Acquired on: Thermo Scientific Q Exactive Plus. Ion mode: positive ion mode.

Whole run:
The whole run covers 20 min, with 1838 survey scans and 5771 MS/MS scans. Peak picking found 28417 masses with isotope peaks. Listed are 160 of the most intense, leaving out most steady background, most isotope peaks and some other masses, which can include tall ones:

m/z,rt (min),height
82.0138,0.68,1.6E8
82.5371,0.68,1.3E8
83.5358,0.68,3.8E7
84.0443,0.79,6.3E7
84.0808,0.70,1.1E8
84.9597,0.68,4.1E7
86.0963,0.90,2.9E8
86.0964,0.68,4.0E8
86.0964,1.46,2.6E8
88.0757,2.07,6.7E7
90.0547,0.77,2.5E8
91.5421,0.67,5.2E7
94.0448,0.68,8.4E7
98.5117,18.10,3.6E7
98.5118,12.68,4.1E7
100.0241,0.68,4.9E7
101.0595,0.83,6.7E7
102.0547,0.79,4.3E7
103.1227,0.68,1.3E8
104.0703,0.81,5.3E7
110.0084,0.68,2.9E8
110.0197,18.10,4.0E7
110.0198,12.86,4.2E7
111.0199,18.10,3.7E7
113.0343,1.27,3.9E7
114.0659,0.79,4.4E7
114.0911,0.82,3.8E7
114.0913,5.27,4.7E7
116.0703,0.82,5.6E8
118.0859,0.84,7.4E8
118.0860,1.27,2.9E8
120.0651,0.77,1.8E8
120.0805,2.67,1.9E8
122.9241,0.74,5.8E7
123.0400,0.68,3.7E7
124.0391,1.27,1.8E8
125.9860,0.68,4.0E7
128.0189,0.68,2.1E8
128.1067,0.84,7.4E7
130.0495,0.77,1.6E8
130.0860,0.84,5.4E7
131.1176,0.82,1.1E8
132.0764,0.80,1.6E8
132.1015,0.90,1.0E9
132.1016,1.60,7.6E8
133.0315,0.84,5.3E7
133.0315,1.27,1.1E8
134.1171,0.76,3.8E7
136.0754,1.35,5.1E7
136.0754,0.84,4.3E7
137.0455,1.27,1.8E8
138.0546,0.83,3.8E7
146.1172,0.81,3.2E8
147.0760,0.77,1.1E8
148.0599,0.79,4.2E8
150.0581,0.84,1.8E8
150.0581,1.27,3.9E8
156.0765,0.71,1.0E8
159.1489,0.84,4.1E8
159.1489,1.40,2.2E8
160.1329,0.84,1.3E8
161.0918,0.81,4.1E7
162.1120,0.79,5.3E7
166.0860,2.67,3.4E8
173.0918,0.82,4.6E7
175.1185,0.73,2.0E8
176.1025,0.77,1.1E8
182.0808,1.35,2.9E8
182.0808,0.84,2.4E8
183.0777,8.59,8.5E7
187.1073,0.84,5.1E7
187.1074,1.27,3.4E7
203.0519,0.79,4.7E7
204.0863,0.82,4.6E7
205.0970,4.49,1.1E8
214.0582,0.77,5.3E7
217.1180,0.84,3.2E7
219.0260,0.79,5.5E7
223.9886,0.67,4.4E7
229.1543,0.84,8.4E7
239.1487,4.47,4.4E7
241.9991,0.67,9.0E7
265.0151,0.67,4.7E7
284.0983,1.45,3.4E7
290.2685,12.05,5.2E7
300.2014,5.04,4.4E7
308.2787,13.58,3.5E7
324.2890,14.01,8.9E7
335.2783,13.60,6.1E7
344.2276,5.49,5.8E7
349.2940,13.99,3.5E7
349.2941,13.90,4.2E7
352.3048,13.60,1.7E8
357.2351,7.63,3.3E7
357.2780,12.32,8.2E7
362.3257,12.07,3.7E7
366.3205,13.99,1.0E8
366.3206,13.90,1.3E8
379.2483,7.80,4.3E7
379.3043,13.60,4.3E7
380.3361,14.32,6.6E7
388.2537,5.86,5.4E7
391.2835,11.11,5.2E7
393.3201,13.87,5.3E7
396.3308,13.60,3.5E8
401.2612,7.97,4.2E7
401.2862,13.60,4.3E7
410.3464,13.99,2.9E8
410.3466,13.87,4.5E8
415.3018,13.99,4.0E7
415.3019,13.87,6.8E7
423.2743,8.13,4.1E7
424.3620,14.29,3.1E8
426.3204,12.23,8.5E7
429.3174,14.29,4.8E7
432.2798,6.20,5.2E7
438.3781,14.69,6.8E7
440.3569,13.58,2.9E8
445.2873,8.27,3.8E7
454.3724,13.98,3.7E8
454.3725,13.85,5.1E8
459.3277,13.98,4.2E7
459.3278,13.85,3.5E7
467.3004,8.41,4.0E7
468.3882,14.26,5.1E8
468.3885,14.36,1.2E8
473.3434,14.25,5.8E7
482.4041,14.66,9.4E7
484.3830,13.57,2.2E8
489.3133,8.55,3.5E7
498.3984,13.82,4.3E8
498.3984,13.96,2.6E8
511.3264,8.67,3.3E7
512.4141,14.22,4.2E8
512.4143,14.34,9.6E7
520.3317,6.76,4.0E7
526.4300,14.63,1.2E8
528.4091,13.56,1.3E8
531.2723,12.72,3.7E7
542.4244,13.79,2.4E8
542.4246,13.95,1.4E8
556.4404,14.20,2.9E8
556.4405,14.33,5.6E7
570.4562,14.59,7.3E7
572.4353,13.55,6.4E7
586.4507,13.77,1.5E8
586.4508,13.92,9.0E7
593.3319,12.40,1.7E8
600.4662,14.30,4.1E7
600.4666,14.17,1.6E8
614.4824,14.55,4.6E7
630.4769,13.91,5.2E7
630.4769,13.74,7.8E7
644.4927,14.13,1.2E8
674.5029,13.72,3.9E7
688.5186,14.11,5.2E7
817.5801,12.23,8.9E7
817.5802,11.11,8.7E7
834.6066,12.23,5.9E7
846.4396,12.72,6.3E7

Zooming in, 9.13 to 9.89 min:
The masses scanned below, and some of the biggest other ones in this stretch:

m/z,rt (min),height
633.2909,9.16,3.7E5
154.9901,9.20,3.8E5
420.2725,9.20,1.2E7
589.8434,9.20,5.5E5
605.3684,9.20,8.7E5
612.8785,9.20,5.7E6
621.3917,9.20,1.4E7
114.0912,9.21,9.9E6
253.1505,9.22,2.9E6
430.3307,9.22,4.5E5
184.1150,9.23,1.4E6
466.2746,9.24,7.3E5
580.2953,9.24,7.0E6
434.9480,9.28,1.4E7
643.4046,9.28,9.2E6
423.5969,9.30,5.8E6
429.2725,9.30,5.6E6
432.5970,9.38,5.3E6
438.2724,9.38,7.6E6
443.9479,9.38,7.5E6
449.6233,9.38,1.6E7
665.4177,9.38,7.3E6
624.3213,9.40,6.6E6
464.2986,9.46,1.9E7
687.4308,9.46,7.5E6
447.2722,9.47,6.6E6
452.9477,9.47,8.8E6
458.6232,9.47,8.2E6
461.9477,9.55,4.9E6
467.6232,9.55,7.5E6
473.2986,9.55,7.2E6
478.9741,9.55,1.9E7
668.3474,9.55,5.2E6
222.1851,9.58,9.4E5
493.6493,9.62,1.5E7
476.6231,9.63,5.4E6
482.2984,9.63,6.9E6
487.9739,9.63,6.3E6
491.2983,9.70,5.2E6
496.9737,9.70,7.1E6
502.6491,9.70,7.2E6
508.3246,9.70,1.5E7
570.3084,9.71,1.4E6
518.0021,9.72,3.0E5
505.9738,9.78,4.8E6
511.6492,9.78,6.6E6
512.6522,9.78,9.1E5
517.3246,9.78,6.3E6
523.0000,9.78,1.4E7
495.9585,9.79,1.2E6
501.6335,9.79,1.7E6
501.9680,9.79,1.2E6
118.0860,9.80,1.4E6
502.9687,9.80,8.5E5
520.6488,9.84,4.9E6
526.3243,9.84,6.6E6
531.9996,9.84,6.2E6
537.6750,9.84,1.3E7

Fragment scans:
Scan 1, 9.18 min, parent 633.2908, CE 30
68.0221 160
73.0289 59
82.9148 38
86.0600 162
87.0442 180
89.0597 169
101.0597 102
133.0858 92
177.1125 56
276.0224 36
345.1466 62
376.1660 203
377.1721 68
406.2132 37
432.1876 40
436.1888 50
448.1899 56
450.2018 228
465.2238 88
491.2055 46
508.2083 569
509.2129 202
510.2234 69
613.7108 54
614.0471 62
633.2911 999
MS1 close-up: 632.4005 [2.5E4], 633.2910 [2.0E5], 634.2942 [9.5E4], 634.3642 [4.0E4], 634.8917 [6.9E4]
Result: Low-mass fragments fit 133.0858 C6H13O3+, 101.0597 C5H9O2+, 89.0597 C4H9O2+, 87.0442 C4H7O2+, 86.0600 C4H8NO+, 73.0289 C3H5O2+. Possible markers: 133.0858 (polyethylene glycol unit), 89.0597 (polyethylene glycol unit).

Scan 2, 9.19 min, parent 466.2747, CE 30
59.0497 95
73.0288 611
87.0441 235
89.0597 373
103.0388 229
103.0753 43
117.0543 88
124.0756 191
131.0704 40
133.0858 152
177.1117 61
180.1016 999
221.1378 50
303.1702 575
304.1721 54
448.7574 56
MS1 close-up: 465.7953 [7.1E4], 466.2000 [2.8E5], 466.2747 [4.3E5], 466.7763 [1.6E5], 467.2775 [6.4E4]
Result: Low-mass fragments fit 133.0858 C6H13O3+, 124.0756 C7H10NO+, 117.0543 C5H9O3+, 103.0388 C4H7O3+, 89.0597 C4H9O2+, 87.0441 C4H7O2+, 73.0288 C3H5O2+, 59.0497 C3H7O+. Possible markers: 133.0858 (polyethylene glycol unit), 89.0597 (polyethylene glycol unit). The spectrum may be mixed.

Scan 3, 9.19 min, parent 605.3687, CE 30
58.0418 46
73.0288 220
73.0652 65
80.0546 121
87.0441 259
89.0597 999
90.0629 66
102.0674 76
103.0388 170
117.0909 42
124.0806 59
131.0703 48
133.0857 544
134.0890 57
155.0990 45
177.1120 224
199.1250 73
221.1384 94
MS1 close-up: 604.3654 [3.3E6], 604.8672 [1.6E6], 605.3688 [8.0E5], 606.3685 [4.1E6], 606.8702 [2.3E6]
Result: Low-mass fragments fit 133.0857 C6H13O3+, 103.0388 C4H7O3+, 89.0597 C4H9O2+, 87.0441 C4H7O2+, 73.0652 C4H9O+, 73.0288 C3H5O2+. Possible markers: 133.0857 (polyethylene glycol unit), 89.0597 (polyethylene glycol unit). The spectrum may be mixed.

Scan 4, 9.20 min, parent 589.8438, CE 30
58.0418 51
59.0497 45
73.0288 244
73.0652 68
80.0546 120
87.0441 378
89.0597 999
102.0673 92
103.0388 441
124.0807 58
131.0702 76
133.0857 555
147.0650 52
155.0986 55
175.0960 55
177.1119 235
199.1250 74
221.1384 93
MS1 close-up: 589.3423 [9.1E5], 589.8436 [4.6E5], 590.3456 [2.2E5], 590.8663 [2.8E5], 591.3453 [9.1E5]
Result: Low-mass fragments fit 147.0650 C6H11O4+, 133.0857 C6H13O3+, 131.0702 C6H11O3+, 103.0388 C4H7O3+, 89.0597 C4H9O2+, 87.0441 C4H7O2+, 73.0652 C4H9O+, 73.0288 C3H5O2+. Possible markers: 133.0857 (polyethylene glycol unit), 89.0597 (polyethylene glycol unit). The spectrum may be mixed.

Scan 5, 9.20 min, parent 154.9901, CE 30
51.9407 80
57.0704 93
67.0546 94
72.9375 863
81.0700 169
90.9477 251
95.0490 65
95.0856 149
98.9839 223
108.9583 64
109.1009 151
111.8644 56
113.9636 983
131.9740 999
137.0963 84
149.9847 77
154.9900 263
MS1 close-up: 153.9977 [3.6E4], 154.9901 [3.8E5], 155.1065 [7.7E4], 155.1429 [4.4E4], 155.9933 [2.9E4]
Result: Likely inorganic or metal-containing ion. Estimated probability 0.80.

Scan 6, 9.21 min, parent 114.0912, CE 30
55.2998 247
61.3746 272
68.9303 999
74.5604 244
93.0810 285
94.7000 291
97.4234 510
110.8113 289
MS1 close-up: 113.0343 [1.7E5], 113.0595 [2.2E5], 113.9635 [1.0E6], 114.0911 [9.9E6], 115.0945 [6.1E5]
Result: Tentative composition C6H12NO+. This scan alone may not settle the call. Much of the strong signal is not assigned to this ion.

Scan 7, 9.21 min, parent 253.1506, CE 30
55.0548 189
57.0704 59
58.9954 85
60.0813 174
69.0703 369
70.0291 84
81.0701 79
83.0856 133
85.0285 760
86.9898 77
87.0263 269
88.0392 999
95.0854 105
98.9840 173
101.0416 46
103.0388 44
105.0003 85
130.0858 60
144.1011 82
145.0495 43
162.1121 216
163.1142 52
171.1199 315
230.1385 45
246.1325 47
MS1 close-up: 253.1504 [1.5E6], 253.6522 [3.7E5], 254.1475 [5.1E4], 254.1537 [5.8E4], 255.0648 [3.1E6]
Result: Low-mass fragments fit 162.1121 C7H16NO3+, 95.0854 C7H11+, 88.0392 C3H6NO2+, 85.0285 C4H5O2+, 83.0856 C6H11+, 81.0701 C6H9+, 60.0813 C3H10N+. Possible markers: 85.0285 (the acylcarnitine marker).

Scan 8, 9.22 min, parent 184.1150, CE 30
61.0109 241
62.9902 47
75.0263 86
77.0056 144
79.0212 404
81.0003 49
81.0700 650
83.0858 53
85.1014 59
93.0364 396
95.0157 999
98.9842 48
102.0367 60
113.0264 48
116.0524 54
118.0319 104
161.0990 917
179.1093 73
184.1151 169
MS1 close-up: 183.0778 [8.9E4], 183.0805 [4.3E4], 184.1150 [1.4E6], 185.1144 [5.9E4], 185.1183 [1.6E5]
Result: Low-mass fragments fit 85.1014 C6H13+, 83.0858 C6H11+, 81.0700 C6H9+.

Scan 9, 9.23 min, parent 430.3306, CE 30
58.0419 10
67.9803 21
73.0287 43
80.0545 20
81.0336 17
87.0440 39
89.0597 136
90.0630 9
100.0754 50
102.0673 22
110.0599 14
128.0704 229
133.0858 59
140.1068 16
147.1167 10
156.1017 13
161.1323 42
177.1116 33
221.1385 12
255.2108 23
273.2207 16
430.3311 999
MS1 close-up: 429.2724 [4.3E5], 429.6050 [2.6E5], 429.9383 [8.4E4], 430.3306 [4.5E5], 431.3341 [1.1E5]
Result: Tentative composition C27H44NO3+. Another ion of the same compound would help confirm this. Estimated probability 0.83. The spectrum may be mixed.
Peaks: 73.0287 C3H5O2+ | 81.0336 C5H5O+ | 87.0440 C4H7O2+ | 100.0754 C5H10NO+ | 110.0599 C6H8NO+ | 128.0704 C6H10NO2+ | 140.1068 C8H14NO+ | 147.1167 C11H15+ | 156.1017 C8H14NO2+ | 161.1323 C12H17+ | 255.2108 C19H27+ | 273.2207 C19H29O+ | 430.3311 precursor

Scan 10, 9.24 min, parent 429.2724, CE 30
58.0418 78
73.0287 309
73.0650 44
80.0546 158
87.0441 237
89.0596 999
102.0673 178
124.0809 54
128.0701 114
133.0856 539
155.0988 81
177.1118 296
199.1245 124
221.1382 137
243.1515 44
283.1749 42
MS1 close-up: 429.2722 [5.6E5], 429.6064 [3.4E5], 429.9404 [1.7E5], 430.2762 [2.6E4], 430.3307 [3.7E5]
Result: Likely multiply charged ion. Another ion of the same compound would help confirm this. Estimated probability 0.90. The spectrum may be mixed.

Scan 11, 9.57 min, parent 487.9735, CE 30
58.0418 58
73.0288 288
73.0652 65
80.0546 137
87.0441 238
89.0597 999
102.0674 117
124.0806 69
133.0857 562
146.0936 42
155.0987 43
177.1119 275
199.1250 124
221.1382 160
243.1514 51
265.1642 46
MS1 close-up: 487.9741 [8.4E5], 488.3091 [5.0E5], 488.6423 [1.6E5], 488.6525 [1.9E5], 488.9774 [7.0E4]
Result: Likely multiply charged ion. Another ion of the same compound would help confirm this. Estimated probability 0.90. The spectrum may be mixed.

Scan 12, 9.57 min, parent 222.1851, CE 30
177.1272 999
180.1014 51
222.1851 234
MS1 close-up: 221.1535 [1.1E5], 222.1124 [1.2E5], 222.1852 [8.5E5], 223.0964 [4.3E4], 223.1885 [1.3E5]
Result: The ion is C14H24NO+. Estimated probability 0.99.
Peaks: 177.1272 C12H17O+ (C2H7N lost) | 222.1851 precursor

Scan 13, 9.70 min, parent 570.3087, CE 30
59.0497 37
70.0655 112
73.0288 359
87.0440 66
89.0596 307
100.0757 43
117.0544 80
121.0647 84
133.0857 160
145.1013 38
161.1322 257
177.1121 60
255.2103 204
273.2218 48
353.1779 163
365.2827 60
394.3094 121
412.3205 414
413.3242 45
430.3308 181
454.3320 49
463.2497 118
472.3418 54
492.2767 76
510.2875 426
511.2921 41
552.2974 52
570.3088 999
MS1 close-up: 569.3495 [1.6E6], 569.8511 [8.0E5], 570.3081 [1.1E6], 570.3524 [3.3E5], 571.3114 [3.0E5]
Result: C29H48NO8S+; most likely C29H47NO8S as [M+H]+. No structure assigned. Estimated probability 0.91. Class: Steroids and steroid derivatives.
Peaks: 59.0497 C3H7O+ | 70.0655 C4H8N+ | 73.0288 C3H5O2+ | 87.0440 C4H7O2+ | 100.0757 C5H10NO+ | 117.0544 C5H9O3+ | 121.0647 C8H9O+ | 145.1013 C11H13+ | 161.1322 C12H17+ | 255.2103 C19H27+ | 273.2218 C19H29O+ | 353.1779 C19H29O4S+ | 365.2827 C26H37O+ | 394.3094 C27H40NO+ | 412.3205 C27H42NO2+ | 430.3308 C27H44NO3+ | 463.2497 C26H39O5S+ | 472.3418 C29H46NO4+ (H2O4S lost) | 492.2767 C27H42NO5S+ (C2H6O3 lost) | 510.2875 C27H44NO6S+ (C2H4O2 lost) | 552.2974 C29H46NO7S+ (H2O lost) | 570.3088 precursor

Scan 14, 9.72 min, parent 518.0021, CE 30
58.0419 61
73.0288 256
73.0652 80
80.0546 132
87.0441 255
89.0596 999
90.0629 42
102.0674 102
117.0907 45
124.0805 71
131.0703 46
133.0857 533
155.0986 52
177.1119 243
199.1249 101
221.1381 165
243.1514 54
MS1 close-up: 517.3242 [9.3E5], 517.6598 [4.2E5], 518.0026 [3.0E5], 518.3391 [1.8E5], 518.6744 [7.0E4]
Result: Low-mass fragments fit 133.0857 C6H13O3+, 89.0596 C4H9O2+, 87.0441 C4H7O2+, 73.0652 C4H9O+, 73.0288 C3H5O2+. Possible markers: 133.0857 (polyethylene glycol unit), 89.0596 (polyethylene glycol unit). The spectrum may be mixed.

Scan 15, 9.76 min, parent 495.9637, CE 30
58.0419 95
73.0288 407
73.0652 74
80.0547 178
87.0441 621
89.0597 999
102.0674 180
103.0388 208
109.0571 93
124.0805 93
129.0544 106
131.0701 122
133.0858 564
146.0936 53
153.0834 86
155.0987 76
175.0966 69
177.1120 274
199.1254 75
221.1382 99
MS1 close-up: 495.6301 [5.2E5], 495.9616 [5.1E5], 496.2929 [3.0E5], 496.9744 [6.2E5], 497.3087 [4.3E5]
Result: Low-mass fragments fit 133.0858 C6H13O3+, 131.0701 C6H11O3+, 129.0544 C6H9O3+, 103.0388 C4H7O3+, 89.0597 C4H9O2+, 87.0441 C4H7O2+, 73.0652 C4H9O+, 73.0288 C3H5O2+. Possible markers: 133.0858 (polyethylene glycol unit), 89.0597 (polyethylene glycol unit). The spectrum may be mixed.

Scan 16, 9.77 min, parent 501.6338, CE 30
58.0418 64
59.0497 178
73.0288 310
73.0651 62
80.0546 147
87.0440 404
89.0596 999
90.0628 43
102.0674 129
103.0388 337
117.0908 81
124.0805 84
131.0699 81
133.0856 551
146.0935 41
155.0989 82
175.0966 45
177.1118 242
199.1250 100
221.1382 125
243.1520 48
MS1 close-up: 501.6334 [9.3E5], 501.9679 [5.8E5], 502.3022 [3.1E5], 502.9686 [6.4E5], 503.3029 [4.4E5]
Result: Low-mass fragments fit 133.0856 C6H13O3+, 131.0699 C6H11O3+, 117.0908 C6H13O2+, 103.0388 C4H7O3+, 89.0596 C4H9O2+, 87.0440 C4H7O2+, 73.0651 C4H9O+, 73.0288 C3H5O2+, 59.0497 C3H7O+. Possible markers: 133.0856 (polyethylene glycol unit), 89.0596 (polyethylene glycol unit). The spectrum may be mixed.

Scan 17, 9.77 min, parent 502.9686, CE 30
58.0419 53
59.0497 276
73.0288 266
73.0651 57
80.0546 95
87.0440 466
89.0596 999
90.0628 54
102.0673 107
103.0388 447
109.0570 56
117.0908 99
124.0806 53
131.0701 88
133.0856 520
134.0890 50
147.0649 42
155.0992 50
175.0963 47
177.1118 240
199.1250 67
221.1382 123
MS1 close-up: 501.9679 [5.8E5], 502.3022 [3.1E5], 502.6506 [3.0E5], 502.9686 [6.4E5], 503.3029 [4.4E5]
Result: Low-mass fragments fit 133.0856 C6H13O3+, 131.0701 C6H11O3+, 117.0908 C6H13O2+, 103.0388 C4H7O3+, 89.0596 C4H9O2+, 87.0440 C4H7O2+, 73.0651 C4H9O+, 73.0288 C3H5O2+, 59.0497 C3H7O+. Possible markers: 133.0856 (polyethylene glycol unit), 89.0596 (polyethylene glycol unit). The spectrum may be mixed.

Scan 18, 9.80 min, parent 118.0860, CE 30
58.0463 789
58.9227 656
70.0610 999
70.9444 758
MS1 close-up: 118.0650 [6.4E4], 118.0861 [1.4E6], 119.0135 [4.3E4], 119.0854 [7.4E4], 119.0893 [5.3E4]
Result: Tentative composition C5H12NO2+. Much of the strong signal is not assigned to this ion.

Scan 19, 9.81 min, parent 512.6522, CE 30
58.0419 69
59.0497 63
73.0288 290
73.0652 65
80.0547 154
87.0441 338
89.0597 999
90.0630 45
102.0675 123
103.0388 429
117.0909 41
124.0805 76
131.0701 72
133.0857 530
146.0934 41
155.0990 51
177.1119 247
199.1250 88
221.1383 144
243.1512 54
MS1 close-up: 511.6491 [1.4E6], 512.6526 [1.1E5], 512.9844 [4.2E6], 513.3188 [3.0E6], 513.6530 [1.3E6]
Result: Low-mass fragments fit 133.0857 C6H13O3+, 131.0701 C6H11O3+, 103.0388 C4H7O3+, 89.0597 C4H9O2+, 87.0441 C4H7O2+, 73.0652 C4H9O+, 73.0288 C3H5O2+, 59.0497 C3H7O+. Possible markers: 133.0857 (polyethylene glycol unit), 89.0597 (polyethylene glycol unit). The spectrum may be mixed.

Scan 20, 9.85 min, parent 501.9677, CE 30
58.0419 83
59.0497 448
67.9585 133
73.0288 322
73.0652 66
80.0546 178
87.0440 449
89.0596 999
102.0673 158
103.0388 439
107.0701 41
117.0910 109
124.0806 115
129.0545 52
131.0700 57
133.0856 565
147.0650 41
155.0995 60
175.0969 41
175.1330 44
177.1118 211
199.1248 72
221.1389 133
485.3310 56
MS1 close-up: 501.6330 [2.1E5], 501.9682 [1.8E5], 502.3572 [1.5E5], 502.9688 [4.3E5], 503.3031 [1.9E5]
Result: Low-mass fragments fit 133.0856 C6H13O3+, 131.0700 C6H11O3+, 129.0545 C6H9O3+, 117.0910 C6H13O2+, 103.0388 C4H7O3+, 89.0596 C4H9O2+, 87.0440 C4H7O2+, 73.0652 C4H9O+, 73.0288 C3H5O2+, 59.0497 C3H7O+. Possible markers: 133.0856 (polyethylene glycol unit), 89.0596 (polyethylene glycol unit). The spectrum may be mixed.

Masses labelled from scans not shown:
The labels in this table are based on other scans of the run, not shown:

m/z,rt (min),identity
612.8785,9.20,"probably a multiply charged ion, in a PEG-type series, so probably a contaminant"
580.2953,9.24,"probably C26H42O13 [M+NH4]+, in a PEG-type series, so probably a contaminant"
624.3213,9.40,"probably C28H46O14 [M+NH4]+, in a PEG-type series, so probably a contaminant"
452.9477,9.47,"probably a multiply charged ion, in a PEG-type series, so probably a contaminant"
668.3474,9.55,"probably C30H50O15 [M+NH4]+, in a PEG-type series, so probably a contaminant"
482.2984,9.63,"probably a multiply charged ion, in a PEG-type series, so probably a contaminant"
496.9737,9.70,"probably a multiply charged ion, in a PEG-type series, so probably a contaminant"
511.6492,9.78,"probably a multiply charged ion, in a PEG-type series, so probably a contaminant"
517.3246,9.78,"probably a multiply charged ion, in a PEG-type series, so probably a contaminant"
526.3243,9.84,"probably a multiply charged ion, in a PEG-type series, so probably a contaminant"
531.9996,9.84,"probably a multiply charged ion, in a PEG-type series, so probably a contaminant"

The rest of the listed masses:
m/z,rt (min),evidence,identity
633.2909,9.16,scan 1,unlabelled
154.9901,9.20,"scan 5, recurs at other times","probably an inorganic or metal-containing ion (perhaps background, or a peak's tail)"
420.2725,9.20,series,"probably an ethoxylated polymer, in a series 44.026 Da apart in neutral mass"
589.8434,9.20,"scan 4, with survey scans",probably an isotope peak of 589.3419
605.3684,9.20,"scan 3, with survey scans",probably an isotope peak of 604.3653
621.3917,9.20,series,"probably an ethoxylated polymer, in a series 44.026 Da apart in neutral mass"
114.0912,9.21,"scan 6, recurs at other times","tentatively C6H12NO+ (the spectrum may be mixed) (perhaps background, or a peak's tail)"
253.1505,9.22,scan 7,unlabelled
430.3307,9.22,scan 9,tentatively C27H44NO3+ (the spectrum may be mixed)
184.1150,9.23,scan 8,unlabelled
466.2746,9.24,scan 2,unlabelled
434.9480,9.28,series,"probably an ethoxylated polymer, in a series 44.026 Da apart in neutral mass"
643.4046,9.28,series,"probably an ethoxylated polymer, in a series 44.026 Da apart in neutral mass"
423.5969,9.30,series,"probably an ethoxylated polymer, in a series 44.026 Da apart in neutral mass"
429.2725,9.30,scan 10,"probably a multiply charged ion, in a PEG-type series, so probably a contaminant"
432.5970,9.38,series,"probably an ethoxylated polymer, in a series 44.026 Da apart in neutral mass"
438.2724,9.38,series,"probably an ethoxylated polymer, in a series 44.026 Da apart in neutral mass"
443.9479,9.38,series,"probably an ethoxylated polymer, in a series 44.026 Da apart in neutral mass"
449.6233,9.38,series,"probably an ethoxylated polymer, in a series 44.026 Da apart in neutral mass"
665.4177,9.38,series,"probably an ethoxylated polymer, in a series 44.026 Da apart in neutral mass"
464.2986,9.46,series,"probably an ethoxylated polymer, in a series 44.026 Da apart in neutral mass"
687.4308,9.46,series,"probably an ethoxylated polymer, in a series 44.026 Da apart in neutral mass"
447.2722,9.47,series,"probably an ethoxylated polymer, in a series 44.026 Da apart in neutral mass"
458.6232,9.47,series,"probably an ethoxylated polymer, in a series 44.026 Da apart in neutral mass"
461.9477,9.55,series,"probably an ethoxylated polymer, in a series 44.026 Da apart in neutral mass"
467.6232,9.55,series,"probably an ethoxylated polymer, in a series 44.026 Da apart in neutral mass"
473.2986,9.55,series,"probably an ethoxylated polymer, in a series 44.026 Da apart in neutral mass"
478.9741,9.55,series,"probably an ethoxylated polymer, in a series 44.026 Da apart in neutral mass"
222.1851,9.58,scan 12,C14H24NO+
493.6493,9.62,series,"probably an ethoxylated polymer, in a series 44.026 Da apart in neutral mass"
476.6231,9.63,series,"probably an ethoxylated polymer, in a series 44.026 Da apart in neutral mass"
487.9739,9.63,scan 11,"probably a multiply charged ion, in a PEG-type series, so probably a contaminant"
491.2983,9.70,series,"probably an ethoxylated polymer, in a series 44.026 Da apart in neutral mass"
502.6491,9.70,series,"probably an ethoxylated polymer, in a series 44.026 Da apart in neutral mass"
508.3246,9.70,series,"probably an ethoxylated polymer, in a series 44.026 Da apart in neutral mass"
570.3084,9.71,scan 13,probably C29H47NO8S [M+H]+
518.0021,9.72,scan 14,unlabelled
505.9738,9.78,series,"probably an ethoxylated polymer, in a series 44.026 Da apart in neutral mass"
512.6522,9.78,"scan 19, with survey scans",probably an isotope peak of 511.6492
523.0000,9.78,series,"probably an ethoxylated polymer, in a series 44.026 Da apart in neutral mass"
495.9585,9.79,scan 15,unlabelled
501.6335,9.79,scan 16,unlabelled
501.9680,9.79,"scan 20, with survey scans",probably an isotope peak of 501.6335
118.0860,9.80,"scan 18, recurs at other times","tentatively C5H12NO2+ (the spectrum may be mixed) (perhaps background, or a peak's tail)"
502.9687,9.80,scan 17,unlabelled
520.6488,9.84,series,"probably an ethoxylated polymer, in a series 44.026 Da apart in neutral mass"
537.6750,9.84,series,"probably an ethoxylated polymer, in a series 44.026 Da apart in neutral mass"